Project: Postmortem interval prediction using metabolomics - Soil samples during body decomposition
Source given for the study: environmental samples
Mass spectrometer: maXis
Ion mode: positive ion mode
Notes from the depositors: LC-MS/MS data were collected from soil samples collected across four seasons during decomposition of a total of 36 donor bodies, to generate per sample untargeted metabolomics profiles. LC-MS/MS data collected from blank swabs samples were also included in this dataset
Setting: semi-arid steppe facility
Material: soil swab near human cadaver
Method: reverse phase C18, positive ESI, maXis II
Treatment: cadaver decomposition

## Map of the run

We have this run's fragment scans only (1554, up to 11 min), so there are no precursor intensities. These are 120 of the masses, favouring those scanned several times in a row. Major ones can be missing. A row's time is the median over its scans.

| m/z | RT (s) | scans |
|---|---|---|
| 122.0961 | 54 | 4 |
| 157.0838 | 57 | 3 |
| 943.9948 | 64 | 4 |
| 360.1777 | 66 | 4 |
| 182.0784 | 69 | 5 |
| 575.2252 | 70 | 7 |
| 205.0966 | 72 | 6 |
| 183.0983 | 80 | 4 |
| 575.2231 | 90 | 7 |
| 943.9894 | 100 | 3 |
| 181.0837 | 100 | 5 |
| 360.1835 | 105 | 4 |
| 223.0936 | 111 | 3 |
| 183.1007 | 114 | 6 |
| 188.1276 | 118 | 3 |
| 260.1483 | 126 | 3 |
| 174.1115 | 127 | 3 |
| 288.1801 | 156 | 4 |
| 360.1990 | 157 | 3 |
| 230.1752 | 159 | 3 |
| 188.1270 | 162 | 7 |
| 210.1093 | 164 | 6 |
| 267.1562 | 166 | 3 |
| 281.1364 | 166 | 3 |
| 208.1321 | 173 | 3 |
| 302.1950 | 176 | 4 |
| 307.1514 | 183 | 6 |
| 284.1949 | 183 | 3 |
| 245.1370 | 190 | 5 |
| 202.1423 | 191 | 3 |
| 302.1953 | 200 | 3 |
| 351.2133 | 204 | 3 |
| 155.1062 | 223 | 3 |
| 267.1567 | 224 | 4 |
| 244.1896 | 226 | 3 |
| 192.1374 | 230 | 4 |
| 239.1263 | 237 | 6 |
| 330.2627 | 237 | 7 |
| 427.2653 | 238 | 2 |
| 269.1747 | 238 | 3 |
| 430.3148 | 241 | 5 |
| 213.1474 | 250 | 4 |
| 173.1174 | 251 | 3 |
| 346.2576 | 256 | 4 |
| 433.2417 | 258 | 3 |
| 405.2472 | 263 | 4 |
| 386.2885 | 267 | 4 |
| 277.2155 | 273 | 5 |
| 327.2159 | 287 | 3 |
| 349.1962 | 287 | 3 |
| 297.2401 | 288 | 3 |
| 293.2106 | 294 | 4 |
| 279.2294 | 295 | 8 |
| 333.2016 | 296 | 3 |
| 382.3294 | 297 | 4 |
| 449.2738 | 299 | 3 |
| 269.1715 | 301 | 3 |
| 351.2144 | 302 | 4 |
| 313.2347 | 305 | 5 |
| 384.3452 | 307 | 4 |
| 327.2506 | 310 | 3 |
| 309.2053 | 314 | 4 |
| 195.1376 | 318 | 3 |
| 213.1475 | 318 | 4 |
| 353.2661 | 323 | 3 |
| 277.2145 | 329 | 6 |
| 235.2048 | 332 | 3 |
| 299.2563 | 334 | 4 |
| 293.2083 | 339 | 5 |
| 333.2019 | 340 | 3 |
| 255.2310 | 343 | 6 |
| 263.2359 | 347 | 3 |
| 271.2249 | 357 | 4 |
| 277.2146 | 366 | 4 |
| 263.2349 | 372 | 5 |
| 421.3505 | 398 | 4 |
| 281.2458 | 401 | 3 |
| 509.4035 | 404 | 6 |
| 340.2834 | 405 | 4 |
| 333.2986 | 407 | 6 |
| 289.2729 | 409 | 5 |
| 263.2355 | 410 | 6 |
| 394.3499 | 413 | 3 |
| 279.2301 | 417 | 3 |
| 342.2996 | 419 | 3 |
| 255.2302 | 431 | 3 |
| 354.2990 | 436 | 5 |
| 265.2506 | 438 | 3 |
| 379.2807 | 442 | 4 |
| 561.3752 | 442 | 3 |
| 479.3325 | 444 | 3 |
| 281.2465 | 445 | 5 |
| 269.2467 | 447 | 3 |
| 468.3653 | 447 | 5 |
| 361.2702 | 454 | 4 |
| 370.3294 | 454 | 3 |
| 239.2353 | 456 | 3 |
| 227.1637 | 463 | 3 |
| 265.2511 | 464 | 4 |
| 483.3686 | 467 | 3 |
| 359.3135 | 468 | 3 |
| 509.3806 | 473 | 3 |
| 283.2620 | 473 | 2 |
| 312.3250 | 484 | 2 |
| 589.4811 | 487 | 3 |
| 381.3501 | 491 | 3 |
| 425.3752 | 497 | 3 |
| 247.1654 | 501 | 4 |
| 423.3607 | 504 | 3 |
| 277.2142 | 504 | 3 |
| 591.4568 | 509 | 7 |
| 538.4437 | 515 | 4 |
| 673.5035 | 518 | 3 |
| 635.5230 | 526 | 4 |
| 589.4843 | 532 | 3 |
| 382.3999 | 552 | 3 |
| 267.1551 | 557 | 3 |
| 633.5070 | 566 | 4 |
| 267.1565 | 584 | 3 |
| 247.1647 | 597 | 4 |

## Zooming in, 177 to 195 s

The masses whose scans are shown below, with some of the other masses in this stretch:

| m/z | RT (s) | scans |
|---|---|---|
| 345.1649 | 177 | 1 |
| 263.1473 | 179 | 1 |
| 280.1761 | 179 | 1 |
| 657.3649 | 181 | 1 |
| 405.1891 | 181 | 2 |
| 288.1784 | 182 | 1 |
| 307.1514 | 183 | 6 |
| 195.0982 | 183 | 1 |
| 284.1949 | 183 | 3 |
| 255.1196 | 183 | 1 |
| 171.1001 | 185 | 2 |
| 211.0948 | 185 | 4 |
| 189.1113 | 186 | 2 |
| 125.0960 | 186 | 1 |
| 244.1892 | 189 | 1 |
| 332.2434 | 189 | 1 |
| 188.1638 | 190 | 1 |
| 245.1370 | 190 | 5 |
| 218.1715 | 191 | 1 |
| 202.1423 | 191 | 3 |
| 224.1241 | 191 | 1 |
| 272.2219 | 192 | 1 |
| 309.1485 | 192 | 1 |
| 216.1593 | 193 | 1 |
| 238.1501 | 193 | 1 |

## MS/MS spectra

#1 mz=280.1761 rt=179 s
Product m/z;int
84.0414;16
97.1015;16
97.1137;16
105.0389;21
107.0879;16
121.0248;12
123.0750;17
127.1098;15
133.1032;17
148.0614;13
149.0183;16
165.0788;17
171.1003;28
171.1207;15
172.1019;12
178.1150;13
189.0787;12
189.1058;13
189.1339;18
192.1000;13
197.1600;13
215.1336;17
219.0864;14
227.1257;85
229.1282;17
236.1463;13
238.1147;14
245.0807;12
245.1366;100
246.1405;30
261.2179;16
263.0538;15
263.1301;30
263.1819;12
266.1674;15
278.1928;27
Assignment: Tentative composition C12H26NO6+. This ion alone may not settle the call.

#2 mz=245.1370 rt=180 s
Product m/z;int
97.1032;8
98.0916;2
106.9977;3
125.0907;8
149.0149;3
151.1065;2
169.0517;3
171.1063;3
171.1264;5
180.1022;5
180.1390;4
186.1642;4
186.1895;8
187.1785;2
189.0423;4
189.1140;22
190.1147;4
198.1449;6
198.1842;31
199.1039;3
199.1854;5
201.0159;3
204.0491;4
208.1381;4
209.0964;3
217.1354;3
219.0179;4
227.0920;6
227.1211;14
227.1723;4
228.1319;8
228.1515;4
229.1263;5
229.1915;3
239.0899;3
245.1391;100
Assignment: Tentative composition C12H21O5+. This scan alone may not settle the call.

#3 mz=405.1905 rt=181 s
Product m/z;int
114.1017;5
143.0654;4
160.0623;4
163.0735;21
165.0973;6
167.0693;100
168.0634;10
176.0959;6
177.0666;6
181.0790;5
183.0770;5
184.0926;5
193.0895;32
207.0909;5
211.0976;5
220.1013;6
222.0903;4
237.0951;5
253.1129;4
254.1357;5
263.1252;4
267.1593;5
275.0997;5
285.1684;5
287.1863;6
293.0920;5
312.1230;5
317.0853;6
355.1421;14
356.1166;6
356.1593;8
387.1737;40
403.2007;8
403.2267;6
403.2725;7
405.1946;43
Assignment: Tentative composition C22H29O7+. (p = 0.60).
Annotated peaks:
405.1946: precursor
285.1684: C15H25O5+
267.1593: C15H23O4+
263.1252: C15H19O4+
237.0951: C9H17O7+
211.0976: C11H15O4+
167.0693: C9H11O3+
163.0735: C10H11O2+

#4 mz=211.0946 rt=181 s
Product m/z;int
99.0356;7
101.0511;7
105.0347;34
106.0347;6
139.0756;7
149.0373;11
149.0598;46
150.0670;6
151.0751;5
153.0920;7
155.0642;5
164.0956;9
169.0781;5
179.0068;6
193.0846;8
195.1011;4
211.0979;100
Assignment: Losses from the precursor: H2O to 193.0846, C2H4O2 to 151.0751. Ranked ion formulas (unconfirmed): C11H15O4+, score 0.88. The first would be C11H14O4 as [M+H]+. Under C11H15O4+: assigned product ions: 193.0846 C11H13O3+, 153.0920 C9H13O2+, 151.0751 C9H11O2+, 149.0598 C9H9O2+, 139.0756 C8H11O2+, 105.0347 C7H5O+.

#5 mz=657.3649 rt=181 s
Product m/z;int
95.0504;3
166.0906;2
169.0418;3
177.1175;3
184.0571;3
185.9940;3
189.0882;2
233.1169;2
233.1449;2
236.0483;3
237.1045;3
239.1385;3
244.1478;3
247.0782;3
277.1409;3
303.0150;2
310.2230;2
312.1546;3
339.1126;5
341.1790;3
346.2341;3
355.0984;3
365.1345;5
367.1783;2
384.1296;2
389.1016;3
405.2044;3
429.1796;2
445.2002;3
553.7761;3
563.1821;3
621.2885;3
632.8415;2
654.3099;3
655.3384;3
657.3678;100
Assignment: Tentative composition C28H58NaO15+. This ion alone may not settle the call.

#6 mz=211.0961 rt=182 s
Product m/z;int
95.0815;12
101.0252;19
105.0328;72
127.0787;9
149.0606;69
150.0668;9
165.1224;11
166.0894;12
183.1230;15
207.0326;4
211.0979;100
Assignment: [M+H]+ of C11H14O4, probably 2-(2-Hydroxyethoxy)ethyl benzoate, O=C(OCCOCCO)c1ccccc1. (p = 0.77). Class: Benzene and substituted derivatives. This scan alone may not settle the call.
Annotated peaks:
211.0979: precursor
149.0606: C9H9O2+ (piece *CCOC(=O)c1ccccc1)
105.0328: C7H5O+ benzoyl
Chance of each structure for C11H14O4 [M+H]+:
77% 2-(2-Hydroxyethoxy)ethyl benzoate, O=C(OCCOCCO)c1ccccc1
23% none of these

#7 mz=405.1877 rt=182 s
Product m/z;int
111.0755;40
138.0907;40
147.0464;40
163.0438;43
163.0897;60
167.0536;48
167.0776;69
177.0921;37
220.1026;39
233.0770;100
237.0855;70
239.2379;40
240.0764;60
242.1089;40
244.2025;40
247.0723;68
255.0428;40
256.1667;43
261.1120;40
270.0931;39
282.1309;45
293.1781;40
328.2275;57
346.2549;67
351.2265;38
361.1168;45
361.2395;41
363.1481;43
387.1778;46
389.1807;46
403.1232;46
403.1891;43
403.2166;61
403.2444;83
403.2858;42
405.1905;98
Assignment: Tentative composition C22H29O7+. This scan alone may not settle the call. Much of the strong signal is not assigned to this ion.

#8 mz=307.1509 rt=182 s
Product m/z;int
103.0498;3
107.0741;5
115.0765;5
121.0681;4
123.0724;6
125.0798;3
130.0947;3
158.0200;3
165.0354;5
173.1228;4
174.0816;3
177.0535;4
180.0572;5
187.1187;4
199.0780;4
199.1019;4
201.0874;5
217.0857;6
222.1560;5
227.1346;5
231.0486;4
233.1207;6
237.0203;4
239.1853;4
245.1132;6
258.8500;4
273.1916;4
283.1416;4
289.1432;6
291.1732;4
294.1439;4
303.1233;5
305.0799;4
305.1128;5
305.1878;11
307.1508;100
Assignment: Tentative composition C17H23O5+. This spectrum alone may not be enough to confirm it.

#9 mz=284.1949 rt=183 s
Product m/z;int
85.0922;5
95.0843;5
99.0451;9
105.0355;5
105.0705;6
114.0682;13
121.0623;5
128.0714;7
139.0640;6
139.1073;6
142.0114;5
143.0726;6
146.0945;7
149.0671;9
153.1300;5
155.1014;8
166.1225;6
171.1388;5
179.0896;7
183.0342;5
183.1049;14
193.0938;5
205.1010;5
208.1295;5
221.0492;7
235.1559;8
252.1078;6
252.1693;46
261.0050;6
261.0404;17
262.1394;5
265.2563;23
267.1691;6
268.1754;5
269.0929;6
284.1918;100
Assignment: Losses from the precursor: NH3 to 267.1691, CH4O to 252.1693.

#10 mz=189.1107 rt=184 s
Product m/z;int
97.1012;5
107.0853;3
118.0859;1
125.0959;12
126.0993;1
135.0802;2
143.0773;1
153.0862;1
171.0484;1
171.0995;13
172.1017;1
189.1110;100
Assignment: Level 2: Azelaic acid | C9H16O4 | [M+H]+ | O=C(O)CCCCCCCC(=O)O Shorthand FA 9:1;O2. Stereochemistry is not determined.
Annotated peaks:
189.1110: precursor
171.0995: C9H15O3+ (loss of H2O)
135.0802: C9H11O+ (loss of 3 H2O)
125.0959: C8H13O+ (loss of CH2O2 + H2O)
107.0853: C8H11+
97.1012: C7H13+ (loss of C2H4O4)

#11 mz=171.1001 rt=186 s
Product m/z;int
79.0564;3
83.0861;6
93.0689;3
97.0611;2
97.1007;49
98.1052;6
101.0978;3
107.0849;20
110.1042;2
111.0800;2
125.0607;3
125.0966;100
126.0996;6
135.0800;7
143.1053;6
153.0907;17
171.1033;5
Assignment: Appears at about the same time as scan 10, and the two masses fit one molecule, C9H16O4, as [M+H]+ there and [M+H-H2O]+ here. The ion is then C9H15O3+.
Annotated peaks:
171.1033: precursor
153.0907: C9H13O2+ (loss of H2O)
143.1053: C8H15O2+ (loss of CO)
135.0800: C9H11O+ (loss of 2 H2O)
125.0966: C8H13O+ (loss of CH2O2)
107.0849: C8H11+ (loss of CH2O2 + H2O)
97.1007: C7H13+ (loss of C2H2O3)
83.0861: C6H11+ (loss of C3H4O3)

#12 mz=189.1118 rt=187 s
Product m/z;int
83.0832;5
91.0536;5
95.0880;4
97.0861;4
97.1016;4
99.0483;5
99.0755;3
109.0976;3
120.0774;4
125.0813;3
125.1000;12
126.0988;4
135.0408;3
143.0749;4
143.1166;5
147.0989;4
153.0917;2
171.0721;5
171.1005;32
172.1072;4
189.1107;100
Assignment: Likely formula C9H16O4 ([M+H]+, ion C9H17O4+).

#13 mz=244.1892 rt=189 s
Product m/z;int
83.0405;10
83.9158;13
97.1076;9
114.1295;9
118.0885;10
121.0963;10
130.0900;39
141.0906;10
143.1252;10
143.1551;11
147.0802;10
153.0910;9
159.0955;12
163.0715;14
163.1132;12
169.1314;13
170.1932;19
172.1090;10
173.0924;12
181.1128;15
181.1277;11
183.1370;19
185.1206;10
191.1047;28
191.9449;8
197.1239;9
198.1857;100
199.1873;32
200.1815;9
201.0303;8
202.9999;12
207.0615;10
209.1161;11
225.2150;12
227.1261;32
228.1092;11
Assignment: Losses from the precursor: CH2O2 to 198.1857.

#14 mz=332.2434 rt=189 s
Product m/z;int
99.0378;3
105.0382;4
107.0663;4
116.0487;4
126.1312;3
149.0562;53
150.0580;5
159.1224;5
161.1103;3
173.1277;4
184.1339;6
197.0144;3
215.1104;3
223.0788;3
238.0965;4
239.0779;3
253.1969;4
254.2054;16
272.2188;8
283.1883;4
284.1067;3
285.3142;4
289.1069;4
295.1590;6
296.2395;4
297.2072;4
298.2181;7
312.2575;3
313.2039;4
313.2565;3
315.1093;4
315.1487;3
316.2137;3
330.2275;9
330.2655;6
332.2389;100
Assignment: Tentative composition C17H34NO5+. This scan alone may not settle the call.

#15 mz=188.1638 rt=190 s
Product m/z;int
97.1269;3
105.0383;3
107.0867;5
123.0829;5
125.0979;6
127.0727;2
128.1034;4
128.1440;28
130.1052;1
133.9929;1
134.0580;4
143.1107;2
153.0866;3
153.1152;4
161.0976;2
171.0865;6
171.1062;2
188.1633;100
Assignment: Losses from the precursor: C2H4O2 to 128.1440. Low-mass fragments fit 128.1440 C8H18N+. Ranked ion formulas (unconfirmed): C10H22NO2+, score 0.21.

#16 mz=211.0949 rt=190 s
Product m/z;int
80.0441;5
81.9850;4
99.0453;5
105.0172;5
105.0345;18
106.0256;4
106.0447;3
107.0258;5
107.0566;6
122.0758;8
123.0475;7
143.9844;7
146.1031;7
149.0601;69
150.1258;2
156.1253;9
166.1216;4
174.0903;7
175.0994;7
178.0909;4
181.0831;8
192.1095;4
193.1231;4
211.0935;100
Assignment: Low-mass fragments fit 105.0172 C3H5O4+. Ranked ion formulas (unconfirmed): C11H15O4+, score 0.31.

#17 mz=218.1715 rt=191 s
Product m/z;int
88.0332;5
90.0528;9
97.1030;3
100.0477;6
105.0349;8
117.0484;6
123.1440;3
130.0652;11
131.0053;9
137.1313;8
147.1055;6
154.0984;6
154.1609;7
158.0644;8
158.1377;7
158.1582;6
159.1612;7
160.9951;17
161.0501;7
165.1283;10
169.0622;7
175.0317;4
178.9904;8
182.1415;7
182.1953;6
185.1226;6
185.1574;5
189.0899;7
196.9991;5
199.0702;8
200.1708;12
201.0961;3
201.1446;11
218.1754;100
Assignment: Losses from the precursor: NH3 to 201.1446, HCl to 182.1953. Low-mass fragments fit 97.1030 C7H13+.

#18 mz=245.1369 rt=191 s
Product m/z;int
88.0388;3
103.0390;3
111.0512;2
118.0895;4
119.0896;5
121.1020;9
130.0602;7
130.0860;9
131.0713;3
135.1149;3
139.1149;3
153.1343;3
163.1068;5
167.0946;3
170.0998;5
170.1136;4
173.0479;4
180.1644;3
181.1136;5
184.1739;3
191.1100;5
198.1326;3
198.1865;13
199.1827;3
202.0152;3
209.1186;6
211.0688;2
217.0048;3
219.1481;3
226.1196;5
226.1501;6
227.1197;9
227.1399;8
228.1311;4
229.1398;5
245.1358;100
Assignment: Tentative composition C12H21O5+. This scan alone may not settle the call.

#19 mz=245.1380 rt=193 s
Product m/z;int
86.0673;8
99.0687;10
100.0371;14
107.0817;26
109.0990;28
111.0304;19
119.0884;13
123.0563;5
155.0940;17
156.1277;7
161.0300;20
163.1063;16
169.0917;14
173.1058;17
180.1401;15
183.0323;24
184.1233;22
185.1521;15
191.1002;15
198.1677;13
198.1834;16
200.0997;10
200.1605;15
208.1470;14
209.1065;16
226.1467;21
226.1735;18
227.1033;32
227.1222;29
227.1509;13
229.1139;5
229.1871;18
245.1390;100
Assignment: Tentative composition C12H21O5+. This scan alone may not settle the call. Much of the strong signal is not assigned to this ion.

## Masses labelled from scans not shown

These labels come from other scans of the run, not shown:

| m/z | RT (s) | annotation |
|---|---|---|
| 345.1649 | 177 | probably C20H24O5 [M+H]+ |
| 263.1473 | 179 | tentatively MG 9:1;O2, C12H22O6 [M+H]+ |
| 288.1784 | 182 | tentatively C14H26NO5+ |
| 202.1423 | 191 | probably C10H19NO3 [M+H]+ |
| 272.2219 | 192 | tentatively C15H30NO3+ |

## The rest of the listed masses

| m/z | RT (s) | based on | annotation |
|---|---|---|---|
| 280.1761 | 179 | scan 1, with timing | probably [M+NH4]+ of the molecule that gives 263.1473 (tentatively MG 9:1;O2) |
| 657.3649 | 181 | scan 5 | tentatively C28H58NaO15+ |
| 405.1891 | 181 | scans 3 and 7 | tentatively C22H29O7+ |
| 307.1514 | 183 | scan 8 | tentatively C17H23O5+ |
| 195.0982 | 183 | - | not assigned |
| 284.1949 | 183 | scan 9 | not assigned |
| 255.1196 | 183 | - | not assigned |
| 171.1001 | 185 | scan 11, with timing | probably [M+H-H2O]+ of the molecule that gives 189.1113 (putatively Azelaic acid) |
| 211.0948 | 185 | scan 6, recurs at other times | likely 2-(2-Hydroxyethoxy)ethyl benzoate, C11H14O4 [M+H]+, usually a lab contaminant (perhaps background, or a peak's tail) |
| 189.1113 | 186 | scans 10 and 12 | putatively Azelaic acid, C9H16O4 [M+H]+ |
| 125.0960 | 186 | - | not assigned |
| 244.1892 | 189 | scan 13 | not assigned |
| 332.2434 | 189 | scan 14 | tentatively C17H34NO5+ |
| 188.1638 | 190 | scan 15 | not assigned |
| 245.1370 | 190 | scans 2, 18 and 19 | tentatively C12H21O5+ |
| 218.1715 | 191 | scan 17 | not assigned |
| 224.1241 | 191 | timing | probably [M+Na]+ of the molecule that gives 202.1423 (C10H19NO3) |
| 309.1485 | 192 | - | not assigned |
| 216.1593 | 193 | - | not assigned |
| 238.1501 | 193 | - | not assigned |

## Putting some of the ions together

- At 179 s, 2 masses probably come from one molecule, tentatively MG 9:1;O2 (C12H22O6): 263.1473 [M+H]+ and 280.1761 [M+NH4]+.
- At 186 s, 2 masses probably come from one molecule, putatively Azelaic acid (C9H16O4): 189.1113 [M+H]+ and 171.1001 [M+H-H2O]+.
- At 191 s, 2 masses probably come from one molecule, C10H19NO3: 202.1423 [M+H]+ and 224.1241 [M+Na]+.